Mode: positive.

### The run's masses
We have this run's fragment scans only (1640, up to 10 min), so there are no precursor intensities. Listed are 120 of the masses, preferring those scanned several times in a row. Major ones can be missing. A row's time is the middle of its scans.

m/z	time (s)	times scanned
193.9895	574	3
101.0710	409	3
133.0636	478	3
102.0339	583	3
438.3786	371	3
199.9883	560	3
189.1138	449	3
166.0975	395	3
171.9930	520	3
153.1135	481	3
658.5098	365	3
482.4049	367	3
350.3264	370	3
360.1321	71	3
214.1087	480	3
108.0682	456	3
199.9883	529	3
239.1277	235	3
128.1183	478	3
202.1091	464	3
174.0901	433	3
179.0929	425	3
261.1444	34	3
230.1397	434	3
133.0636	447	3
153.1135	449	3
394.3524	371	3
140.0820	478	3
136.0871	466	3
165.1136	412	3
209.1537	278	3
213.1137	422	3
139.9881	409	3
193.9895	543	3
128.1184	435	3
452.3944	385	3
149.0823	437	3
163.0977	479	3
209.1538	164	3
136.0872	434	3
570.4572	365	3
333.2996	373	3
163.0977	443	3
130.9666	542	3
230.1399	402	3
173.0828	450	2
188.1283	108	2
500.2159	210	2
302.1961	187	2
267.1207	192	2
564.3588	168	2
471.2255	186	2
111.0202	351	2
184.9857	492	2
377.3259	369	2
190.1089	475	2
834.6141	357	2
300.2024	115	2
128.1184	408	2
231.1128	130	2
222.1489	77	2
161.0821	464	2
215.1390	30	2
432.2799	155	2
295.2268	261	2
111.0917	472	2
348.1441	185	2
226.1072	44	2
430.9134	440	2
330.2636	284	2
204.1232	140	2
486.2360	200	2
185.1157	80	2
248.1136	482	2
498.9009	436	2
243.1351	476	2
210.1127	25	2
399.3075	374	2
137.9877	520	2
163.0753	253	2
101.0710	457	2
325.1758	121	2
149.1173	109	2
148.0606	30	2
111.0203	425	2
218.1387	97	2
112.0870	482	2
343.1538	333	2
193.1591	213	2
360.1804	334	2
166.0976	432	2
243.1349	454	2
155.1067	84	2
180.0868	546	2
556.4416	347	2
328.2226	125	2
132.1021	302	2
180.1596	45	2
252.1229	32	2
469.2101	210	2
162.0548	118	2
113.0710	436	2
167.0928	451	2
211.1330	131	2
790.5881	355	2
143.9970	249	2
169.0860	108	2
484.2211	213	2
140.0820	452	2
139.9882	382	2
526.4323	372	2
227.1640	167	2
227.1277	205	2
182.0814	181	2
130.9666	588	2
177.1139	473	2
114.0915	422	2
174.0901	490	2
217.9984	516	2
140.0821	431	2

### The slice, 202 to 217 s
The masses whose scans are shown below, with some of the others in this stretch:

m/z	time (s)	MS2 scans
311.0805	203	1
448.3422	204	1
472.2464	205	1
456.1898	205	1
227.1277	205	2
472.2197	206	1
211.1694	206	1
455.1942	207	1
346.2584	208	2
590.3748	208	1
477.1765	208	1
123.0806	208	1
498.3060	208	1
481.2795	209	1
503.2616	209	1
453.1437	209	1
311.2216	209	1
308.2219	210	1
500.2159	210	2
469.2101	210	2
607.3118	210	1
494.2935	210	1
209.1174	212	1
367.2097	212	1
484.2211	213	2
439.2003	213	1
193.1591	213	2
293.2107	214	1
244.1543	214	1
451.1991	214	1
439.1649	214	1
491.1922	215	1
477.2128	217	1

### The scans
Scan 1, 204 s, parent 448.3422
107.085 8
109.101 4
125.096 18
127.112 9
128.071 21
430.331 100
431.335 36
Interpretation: Composition C27H46NO4+; not identified further.
Peak formulas, by exact mass: 107.085: C8H11+; 109.101: C8H13+; 125.096: C8H13O+; 127.112: C8H15O+; 128.071: C6H10NO2+; 430.331: C27H44NO3+ (loss of H2O)

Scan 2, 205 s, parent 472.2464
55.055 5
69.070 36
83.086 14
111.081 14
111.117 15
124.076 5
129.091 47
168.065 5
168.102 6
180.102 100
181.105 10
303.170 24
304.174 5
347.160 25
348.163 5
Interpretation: Fragments with one fitting formula: 129.091 C7H13O2+, 111.117 C8H15+, 111.081 C7H11O+, 83.086 C6H11+, 69.070 C5H9+. Formula: undetermined. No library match.

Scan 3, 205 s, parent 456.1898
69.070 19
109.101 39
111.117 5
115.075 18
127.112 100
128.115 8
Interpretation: Fragments with one fitting formula: 127.112 C8H15O+, 115.075 C6H11O2+, 111.117 C8H15+, 109.101 C8H13+, 69.070 C5H9+. Formula candidates: C18H34NO10S+, score 0.32. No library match.

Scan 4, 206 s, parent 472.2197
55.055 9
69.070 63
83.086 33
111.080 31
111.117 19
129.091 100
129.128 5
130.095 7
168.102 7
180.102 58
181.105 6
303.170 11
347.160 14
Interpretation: Fragments with one fitting formula: 129.091 C7H13O2+, 111.117 C8H15+, 111.080 C7H11O+, 83.086 C6H11+, 69.070 C5H9+, 55.055 C4H7+. Formula: undetermined. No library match.

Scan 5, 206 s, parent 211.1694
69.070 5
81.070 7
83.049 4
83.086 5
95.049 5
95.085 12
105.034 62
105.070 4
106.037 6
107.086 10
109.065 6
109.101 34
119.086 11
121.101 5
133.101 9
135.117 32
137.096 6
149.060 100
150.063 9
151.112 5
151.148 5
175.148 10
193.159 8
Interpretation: Likely formula C13H22O2 ([M+H]+, ion C13H23O2+).

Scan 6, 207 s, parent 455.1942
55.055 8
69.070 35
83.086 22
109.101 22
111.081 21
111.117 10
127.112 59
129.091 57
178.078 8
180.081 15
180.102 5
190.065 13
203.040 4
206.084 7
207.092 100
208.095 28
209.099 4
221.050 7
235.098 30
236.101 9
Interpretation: Fragments with one fitting formula: 129.091 C7H13O2+, 127.112 C8H15O+, 111.117 C8H15+, 111.081 C7H11O+, 109.101 C8H13+, 83.086 C6H11+, 69.070 C5H9+, 55.055 C4H7+. Formula: undetermined. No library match.

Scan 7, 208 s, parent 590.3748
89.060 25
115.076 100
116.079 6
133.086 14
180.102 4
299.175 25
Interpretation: Likely formula C26H52O13 ([M+NH4]+, ion C26H56NO13+).
Possible structures for C26H52O13 [M+NH4]+ (probability): CCCC(=O)OCCOCCOCCOCCOCCOCCOCCOCCOCCOCCOCCO, p=34%; C=COCCOCCOCCOCCOCCOCCOCCOCCOCCOCCOCCOCCO, p=9%; CC(C)C(=O)OCCOCCOCCOCCOCCOCCOCCOCCOCCOCCOCCO (in silico), p=4%; other, p=53%
Peak formulas, by exact mass: 89.060: C4H9O2+; 115.076: C6H11O2+; 133.086: C6H13O3+; 180.102: C10H14NO2+

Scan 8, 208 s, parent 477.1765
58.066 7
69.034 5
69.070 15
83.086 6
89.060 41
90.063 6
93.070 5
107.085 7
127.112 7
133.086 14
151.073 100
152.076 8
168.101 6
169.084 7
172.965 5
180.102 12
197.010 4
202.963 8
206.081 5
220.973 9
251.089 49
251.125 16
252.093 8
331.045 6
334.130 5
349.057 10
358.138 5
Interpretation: Fragments with one fitting formula: 133.086 C6H13O3+, 127.112 C8H15O+, 107.085 C8H11+, 89.060 C4H9O2+, 83.086 C6H11+, 69.070 C5H9+, 69.034 C4H5O+, 58.066 C3H8N+. Formula: undetermined. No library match.

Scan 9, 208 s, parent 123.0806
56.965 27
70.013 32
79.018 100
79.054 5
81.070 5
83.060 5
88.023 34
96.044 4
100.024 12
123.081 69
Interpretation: Likely formula C8H10O ([M+H]+, ion C8H11O+).

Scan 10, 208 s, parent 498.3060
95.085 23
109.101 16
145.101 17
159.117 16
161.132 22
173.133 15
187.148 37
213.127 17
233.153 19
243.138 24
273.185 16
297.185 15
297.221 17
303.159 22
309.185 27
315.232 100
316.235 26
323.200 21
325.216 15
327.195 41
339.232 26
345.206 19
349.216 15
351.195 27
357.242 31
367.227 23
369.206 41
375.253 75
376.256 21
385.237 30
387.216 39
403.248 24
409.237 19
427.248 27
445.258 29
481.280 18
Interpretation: Likely formula C26H40O8 ([M+NH4]+, ion C26H44NO8+).
Peak formulas, by exact mass: 95.085: C7H11+; 109.101: C8H13+; 145.101: C11H13+; 159.117: C12H15+; 161.132: C12H17+; 173.133: C13H17+; 187.148: C14H19+; 213.127: C15H17O+; 233.153: C15H21O2+; 243.138: C16H19O2+; 273.185: C18H25O2+; 315.232: C21H31O2+; 339.232: C23H31O2+; 349.216: C24H29O2+; 351.195: C23H27O3+; 357.242: C23H33O3+; 367.227: C24H31O3+; 369.206: C23H29O4+; 375.253: C23H35O4+; 385.237: C24H33O4+; 387.216: C23H31O5+; 403.248: C24H35O5+; 409.237: C26H33O4+; 427.248: C26H35O5+; 445.258: C26H37O6+ (loss of 2 H2O + NH3); 481.280: C26H41O8+ (loss of NH3)

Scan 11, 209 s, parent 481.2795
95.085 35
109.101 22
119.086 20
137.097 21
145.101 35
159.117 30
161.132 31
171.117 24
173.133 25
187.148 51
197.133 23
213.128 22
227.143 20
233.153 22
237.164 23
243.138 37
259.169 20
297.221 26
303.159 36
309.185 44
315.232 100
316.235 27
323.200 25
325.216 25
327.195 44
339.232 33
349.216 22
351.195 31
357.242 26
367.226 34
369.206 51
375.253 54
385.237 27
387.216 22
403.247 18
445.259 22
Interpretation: Comes out with scan 10, and the two masses fit one molecule, C26H40O8, as [M+NH4]+ there and [M+H]+ here. So this ion is probably C26H41O8+.
Peak formulas, by exact mass: 95.085: C7H11+; 109.101: C8H13+; 119.086: C9H11+; 137.097: C9H13O+; 145.101: C11H13+; 159.117: C12H15+; 161.132: C12H17+; 171.117: C13H15+; 173.133: C13H17+; 187.148: C14H19+; 197.133: C15H17+; 213.128: C15H17O+; 227.143: C16H19O+; 233.153: C15H21O2+; 237.164: C18H21+; 243.138: C16H19O2+; 259.169: C17H23O2+; 297.221: C21H29O+; 303.159: C18H23O4+; 315.232: C21H31O2+; 339.232: C23H31O2+; 349.216: C24H29O2+; 351.195: C23H27O3+; 357.242: C23H33O3+; 367.226: C24H31O3+; 369.206: C23H29O4+; 375.253: C23H35O4+; 385.237: C24H33O4+; 387.216: C23H31O5+; 403.247: C24H35O5+ (loss of C2H6O3); 445.259: C26H37O6+ (loss of 2 H2O)

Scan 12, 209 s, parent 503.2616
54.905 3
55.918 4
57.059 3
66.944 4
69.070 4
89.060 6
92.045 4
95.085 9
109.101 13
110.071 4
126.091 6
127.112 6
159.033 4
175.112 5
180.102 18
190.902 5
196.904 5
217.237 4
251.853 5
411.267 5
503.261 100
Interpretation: Comes out with scan 10, and the two masses fit one molecule, C26H40O8, as [M+NH4]+ there and [M+Na]+ here. So this ion is probably C26H40NaO8+.

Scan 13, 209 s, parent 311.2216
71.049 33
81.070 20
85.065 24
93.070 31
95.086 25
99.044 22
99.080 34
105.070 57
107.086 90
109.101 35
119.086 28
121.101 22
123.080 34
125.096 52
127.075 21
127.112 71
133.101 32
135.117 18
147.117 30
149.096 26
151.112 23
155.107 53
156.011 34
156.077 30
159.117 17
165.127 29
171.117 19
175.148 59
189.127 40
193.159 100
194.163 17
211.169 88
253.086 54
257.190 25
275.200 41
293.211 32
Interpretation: Composition C18H31O4+; not identified further.
Peak formulas, by exact mass: 71.049: C4H7O+; 81.070: C6H9+; 85.065: C5H9O+; 93.070: C7H9+; 95.086: C7H11+; 99.044: C5H7O2+; 99.080: C6H11O+; 105.070: C8H9+; 107.086: C8H11+; 109.101: C8H13+; 119.086: C9H11+; 121.101: C9H13+; 123.080: C8H11O+; 125.096: C8H13O+; 127.075: C7H11O2+; 127.112: C8H15O+; 133.101: C10H13+; 135.117: C10H15+; 147.117: C11H15+; 149.096: C10H13O+; 151.112: C10H15O+; 155.107: C9H15O2+; 159.117: C12H15+; 165.127: C11H17O+; 171.117: C13H15+; 175.148: C13H19+; 193.159: C13H21O+; 211.169: C13H23O2+; 257.190: C18H25O+ (loss of 3 H2O); 275.200: C18H27O2+ (loss of 2 H2O); 293.211: C18H29O3+ (loss of H2O)

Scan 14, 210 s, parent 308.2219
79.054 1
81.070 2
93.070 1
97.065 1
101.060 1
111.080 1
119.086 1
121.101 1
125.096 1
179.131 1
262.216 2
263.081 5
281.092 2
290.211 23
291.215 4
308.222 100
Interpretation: Composition C18H30NO3+; not identified further.
Peak formulas, by exact mass: 79.054: C6H7+; 81.070: C6H9+; 93.070: C7H9+; 97.065: C6H9O+; 101.060: C5H9O2+; 111.080: C7H11O+; 119.086: C9H11+; 121.101: C9H13+; 125.096: C8H13O+; 262.216: C17H28NO+ (loss of CH2O2); 290.211: C18H28NO2+ (loss of H2O); 308.222: C18H30NO3+ (precursor)

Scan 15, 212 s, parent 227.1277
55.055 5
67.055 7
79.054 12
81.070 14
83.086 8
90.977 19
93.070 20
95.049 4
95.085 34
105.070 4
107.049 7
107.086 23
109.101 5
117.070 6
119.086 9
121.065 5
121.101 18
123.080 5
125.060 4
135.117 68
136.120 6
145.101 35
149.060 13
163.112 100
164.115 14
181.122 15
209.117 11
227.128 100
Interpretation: Composition C12H19O4+; not identified further.
Peak formulas, by exact mass: 55.055: C4H7+; 67.055: C5H7+; 79.054: C6H7+; 81.070: C6H9+; 83.086: C6H11+; 93.070: C7H9+; 95.049: C6H7O+; 95.085: C7H11+; 105.070: C8H9+; 107.049: C7H7O+; 107.086: C8H11+; 109.101: C8H13+; 117.070: C9H9+; 119.086: C9H11+; 121.065: C8H9O+; 121.101: C9H13+; 123.080: C8H11O+; 125.060: C7H9O2+; 135.117: C10H15+ (loss of C2H4O4); 145.101: C11H13+; 149.060: C9H9O2+; 163.112: C11H15O+ (loss of CH2O2 + H2O); 181.122: C11H17O2+ (loss of CH2O2); 209.117: C12H17O3+ (loss of H2O); 227.128: C12H19O4+ (precursor)

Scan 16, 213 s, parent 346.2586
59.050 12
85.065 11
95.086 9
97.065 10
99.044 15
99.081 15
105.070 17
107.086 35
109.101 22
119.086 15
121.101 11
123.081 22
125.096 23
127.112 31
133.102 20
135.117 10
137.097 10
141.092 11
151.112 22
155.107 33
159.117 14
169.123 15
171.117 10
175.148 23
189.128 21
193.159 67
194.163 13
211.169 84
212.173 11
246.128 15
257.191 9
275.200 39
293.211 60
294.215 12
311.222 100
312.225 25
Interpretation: Likely formula C18H32O5 ([M+NH4]+, ion C18H36NO5+).
Peak formulas, by exact mass: 59.050: C3H7O+; 85.065: C5H9O+; 95.086: C7H11+; 97.065: C6H9O+; 99.044: C5H7O2+; 99.081: C6H11O+; 105.070: C8H9+; 107.086: C8H11+; 109.101: C8H13+; 119.086: C9H11+; 121.101: C9H13+; 123.081: C8H11O+; 125.096: C8H13O+; 127.112: C8H15O+; 133.102: C10H13+; 135.117: C10H15+; 137.097: C9H13O+; 141.092: C8H13O2+; 151.112: C10H15O+; 155.107: C9H15O2+; 159.117: C12H15+; 169.123: C10H17O2+; 171.117: C13H15+; 175.148: C13H19+; 189.128: C13H17O+; 211.169: C13H23O2+; 257.191: C18H25O+; 275.200: C18H27O2+; 293.211: C18H29O3+ (loss of 2 H2O + NH3); 311.222: C18H31O4+ (loss of H2O + NH3)

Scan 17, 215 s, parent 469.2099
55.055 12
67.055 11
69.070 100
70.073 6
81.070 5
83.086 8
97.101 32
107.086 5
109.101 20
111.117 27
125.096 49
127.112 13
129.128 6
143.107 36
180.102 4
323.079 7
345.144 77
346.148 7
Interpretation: Best ion formula, uncertain: C20H37O10S+. Another ion of the same compound would help confirm this.
Peak formulas, by exact mass: 55.055: C4H7+; 67.055: C5H7+; 69.070: C5H9+; 81.070: C6H9+; 83.086: C6H11+; 97.101: C7H13+; 107.086: C8H11+; 109.101: C8H13+; 111.117: C8H15+; 125.096: C8H13O+; 127.112: C8H15O+; 129.128: C8H17O+; 143.107: C8H15O2+; 323.079: C12H19O8S+

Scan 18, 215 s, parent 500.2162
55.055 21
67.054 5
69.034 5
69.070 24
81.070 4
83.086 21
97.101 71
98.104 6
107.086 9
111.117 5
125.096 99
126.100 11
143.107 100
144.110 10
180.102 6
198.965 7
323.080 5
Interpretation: Fragments with one fitting formula: 143.107 C8H15O2+, 125.096 C8H13O+, 107.086 C8H11+, 97.101 C7H13+, 83.086 C6H11+, 69.070 C5H9+, 55.055 C4H7+. Formula: undetermined. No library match.

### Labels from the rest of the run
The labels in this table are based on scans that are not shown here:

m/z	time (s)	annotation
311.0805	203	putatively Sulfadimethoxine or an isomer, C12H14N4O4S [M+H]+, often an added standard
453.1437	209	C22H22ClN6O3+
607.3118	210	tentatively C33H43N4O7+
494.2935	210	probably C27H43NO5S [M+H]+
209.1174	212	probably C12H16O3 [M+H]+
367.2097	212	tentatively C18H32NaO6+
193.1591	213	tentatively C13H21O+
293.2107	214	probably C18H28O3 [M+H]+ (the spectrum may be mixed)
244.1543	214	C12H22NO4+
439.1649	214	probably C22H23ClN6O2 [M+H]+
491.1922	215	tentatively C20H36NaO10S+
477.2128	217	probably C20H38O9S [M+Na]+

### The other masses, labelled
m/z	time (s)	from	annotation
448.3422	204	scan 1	C27H46NO4+
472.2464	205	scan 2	not assigned
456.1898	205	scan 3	not assigned
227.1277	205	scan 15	C12H19O4+
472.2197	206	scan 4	not assigned
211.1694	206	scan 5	probably C13H22O2 [M+H]+
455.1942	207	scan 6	not assigned
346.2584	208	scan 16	probably C18H32O5 [M+NH4]+
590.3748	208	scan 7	probably C26H52O13 [M+NH4]+
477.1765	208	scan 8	not assigned
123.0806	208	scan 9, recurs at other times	probably C8H10O [M+H]+ (perhaps background, or a peak's tail)
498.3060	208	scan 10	probably C26H40O8 [M+NH4]+
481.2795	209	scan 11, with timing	probably [M+H]+ of the molecule that gives 498.3060 (C26H40O8)
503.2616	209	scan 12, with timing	probably [M+Na]+ of the molecule that gives 498.3060 (C26H40O8)
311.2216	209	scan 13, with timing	probably [M+H-H2O]+ of the molecule that gives 346.2584 (C18H32O5)
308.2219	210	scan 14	C18H30NO3+
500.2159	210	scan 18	not assigned
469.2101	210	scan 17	tentatively C20H37O10S+
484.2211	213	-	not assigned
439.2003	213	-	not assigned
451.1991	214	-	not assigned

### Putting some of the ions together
- At 208 s, 2 masses probably come from one molecule, C18H32O5: 346.2584 [M+NH4]+ and 311.2216 [M+H-H2O]+.
- At 208 s, 3 masses probably come from one molecule, C26H40O8: 498.3060 [M+NH4]+, 481.2795 [M+H]+ and 503.2616 [M+Na]+.